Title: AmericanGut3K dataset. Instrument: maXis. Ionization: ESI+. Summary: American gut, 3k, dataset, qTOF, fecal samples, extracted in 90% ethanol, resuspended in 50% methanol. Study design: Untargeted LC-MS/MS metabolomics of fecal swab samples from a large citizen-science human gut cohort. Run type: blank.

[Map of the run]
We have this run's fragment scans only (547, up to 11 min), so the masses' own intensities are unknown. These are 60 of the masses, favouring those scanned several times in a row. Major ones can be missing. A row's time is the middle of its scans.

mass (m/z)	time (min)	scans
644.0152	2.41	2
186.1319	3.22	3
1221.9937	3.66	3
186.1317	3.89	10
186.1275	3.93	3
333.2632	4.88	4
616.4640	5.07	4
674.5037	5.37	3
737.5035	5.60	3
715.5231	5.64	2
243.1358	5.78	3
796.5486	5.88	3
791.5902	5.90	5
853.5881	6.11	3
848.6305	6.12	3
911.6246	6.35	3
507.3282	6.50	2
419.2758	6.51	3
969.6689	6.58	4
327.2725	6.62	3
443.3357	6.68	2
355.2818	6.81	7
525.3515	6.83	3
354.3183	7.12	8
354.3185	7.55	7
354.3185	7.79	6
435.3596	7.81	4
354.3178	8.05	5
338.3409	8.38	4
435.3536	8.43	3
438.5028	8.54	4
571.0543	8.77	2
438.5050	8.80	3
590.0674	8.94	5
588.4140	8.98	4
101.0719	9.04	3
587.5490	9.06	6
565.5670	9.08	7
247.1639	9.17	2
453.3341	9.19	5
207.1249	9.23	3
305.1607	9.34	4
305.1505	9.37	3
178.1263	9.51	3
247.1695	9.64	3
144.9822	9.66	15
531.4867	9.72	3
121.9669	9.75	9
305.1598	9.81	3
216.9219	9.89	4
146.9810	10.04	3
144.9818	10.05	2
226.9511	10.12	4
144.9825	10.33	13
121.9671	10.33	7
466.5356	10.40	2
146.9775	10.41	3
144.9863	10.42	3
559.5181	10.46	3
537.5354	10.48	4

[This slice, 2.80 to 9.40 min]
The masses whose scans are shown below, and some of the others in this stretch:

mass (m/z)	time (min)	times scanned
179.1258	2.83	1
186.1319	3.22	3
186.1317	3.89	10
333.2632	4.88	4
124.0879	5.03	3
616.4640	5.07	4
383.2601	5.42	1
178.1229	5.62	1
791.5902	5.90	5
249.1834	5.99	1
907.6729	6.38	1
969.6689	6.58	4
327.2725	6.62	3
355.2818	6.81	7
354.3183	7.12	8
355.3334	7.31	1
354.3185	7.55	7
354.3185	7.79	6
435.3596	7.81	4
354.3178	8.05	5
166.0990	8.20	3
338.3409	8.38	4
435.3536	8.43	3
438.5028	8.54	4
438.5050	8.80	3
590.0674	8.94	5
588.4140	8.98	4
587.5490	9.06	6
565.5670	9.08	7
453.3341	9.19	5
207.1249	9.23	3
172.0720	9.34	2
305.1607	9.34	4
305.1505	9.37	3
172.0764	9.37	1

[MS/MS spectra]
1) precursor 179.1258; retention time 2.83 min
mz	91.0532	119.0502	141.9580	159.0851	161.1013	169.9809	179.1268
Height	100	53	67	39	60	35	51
Best ion formula, uncertain: C11H16NO+. What was isolated is the M+1 isotope of that ion.

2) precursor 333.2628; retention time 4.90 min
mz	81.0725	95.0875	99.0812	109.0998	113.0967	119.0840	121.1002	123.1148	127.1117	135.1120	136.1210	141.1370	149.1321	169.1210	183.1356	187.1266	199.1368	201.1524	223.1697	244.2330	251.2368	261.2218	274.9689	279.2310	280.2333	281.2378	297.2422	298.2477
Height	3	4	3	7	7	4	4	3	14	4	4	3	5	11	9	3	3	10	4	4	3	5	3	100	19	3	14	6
Fragments: 297.2422 C18H33O3+, 279.2310 C18H31O2+, 169.1210 C10H17O2+, 127.1117 C8H15O+. Likely formula C18H36O5 ([M+H]+, ion C18H37O5+). Class: Fatty Acyls.
Possible structures for C18H36O5 [M+H]+ (probability):
  10,11,12-trihydroxyoctadecanoic acid, CCCCCCC(O)C(O)C(O)CCCCCCCCC(=O)O 9%
  9,11,12-trihydroxyoctadecanoic acid, CCCCCCC(O)C(O)CC(O)CCCCCCCC(=O)O 4%
  9,10,12-trihydroxyoctadecanoic acid, CCCCCCC(O)CC(O)C(O)CCCCCCCC(=O)O 4%
  Isophloionolic acid, O=C(O)CCCCCCCC(O)C(O)CCCCCCCCO 3%
  something else 80%

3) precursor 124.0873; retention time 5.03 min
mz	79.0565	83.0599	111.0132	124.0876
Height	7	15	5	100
Composition C6H10N3+; not identified further.

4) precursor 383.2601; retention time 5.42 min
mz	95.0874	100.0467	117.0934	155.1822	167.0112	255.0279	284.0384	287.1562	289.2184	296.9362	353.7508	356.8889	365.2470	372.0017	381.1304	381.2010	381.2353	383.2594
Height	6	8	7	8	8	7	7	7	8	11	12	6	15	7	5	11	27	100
Best ion formula, uncertain: C25H35O3+. A better scan would help confirm this.

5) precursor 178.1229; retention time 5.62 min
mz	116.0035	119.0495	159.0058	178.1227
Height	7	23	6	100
Composition C11H16NO+; not identified further.

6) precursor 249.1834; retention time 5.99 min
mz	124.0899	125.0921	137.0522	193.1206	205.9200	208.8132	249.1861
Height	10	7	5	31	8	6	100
Mass differences fit C4H8 to 193.1206. Best ion formula, uncertain: C16H25O2+. A better scan would help confirm this.

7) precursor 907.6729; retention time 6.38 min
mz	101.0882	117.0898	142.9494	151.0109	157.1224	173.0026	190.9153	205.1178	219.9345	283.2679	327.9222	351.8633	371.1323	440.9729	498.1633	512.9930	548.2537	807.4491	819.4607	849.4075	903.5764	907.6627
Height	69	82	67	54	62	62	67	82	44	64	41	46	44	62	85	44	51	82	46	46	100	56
Best ion formula, uncertain: C45H96NO16+. What was isolated is the M+1 isotope of that ion.

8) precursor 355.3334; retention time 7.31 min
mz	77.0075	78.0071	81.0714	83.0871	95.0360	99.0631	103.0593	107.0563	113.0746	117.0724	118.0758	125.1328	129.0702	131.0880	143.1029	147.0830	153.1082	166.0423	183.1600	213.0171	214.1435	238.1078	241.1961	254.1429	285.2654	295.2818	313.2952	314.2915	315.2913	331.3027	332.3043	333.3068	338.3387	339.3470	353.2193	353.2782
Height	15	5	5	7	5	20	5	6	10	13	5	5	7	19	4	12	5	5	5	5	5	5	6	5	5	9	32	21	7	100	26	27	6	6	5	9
By mass alone: 129.0702 C10H9+, 125.1328 C9H17+.

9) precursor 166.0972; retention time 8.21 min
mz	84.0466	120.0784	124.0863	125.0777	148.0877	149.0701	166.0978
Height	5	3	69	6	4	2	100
Likely formula C8H11N3O ([M+H]+, ion C8H12N3O+).

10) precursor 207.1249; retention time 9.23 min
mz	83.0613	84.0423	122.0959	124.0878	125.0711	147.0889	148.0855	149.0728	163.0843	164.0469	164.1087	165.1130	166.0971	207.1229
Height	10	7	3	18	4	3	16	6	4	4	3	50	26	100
Composition C10H15N4O+; not identified further.

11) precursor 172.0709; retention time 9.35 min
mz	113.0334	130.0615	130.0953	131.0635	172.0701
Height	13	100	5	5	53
Likely formula C6H9N3O3 ([M+H]+, ion C6H10N3O3+).

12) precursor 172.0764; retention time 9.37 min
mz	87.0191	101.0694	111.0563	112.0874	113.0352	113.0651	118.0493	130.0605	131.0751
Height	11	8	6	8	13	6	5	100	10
Best ion formula, uncertain: C11H10NO+. A better scan would help confirm this. Some main peaks are unassigned, so the spectrum may be mixed.

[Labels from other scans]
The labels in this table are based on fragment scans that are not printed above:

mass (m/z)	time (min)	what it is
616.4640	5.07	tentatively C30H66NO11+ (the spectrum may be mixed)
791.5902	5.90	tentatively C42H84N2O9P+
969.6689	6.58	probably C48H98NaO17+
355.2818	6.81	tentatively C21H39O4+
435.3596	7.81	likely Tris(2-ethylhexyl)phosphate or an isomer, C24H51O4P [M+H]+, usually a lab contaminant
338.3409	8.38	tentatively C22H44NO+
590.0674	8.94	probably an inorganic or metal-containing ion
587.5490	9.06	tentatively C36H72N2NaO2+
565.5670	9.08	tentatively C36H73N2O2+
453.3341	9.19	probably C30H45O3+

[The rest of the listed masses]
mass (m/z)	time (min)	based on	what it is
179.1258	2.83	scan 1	perhaps an isotope peak of C11H16NO+
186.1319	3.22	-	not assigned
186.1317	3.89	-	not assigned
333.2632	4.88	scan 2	probably C18H36O5 [M+H]+
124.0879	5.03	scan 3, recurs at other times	C6H10N3+ (perhaps background, or a peak's tail)
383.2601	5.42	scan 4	tentatively C25H35O3+
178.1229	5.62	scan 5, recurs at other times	C11H16NO+ (perhaps background, or a peak's tail)
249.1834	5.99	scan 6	tentatively C16H25O2+
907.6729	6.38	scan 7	perhaps an isotope peak of C45H96NO16+
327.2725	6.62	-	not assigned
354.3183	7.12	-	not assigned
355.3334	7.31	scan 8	not assigned
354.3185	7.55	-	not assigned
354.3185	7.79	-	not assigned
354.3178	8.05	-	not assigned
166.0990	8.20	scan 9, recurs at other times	probably C8H11N3O [M+H]+ (perhaps background, or a peak's tail)
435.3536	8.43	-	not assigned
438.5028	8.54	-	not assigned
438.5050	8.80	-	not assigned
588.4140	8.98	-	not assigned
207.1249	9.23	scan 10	C10H15N4O+
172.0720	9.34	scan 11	probably C6H9N3O3 [M+H]+
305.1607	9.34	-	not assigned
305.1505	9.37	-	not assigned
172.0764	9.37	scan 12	tentatively C11H10NO+ (the spectrum may be mixed)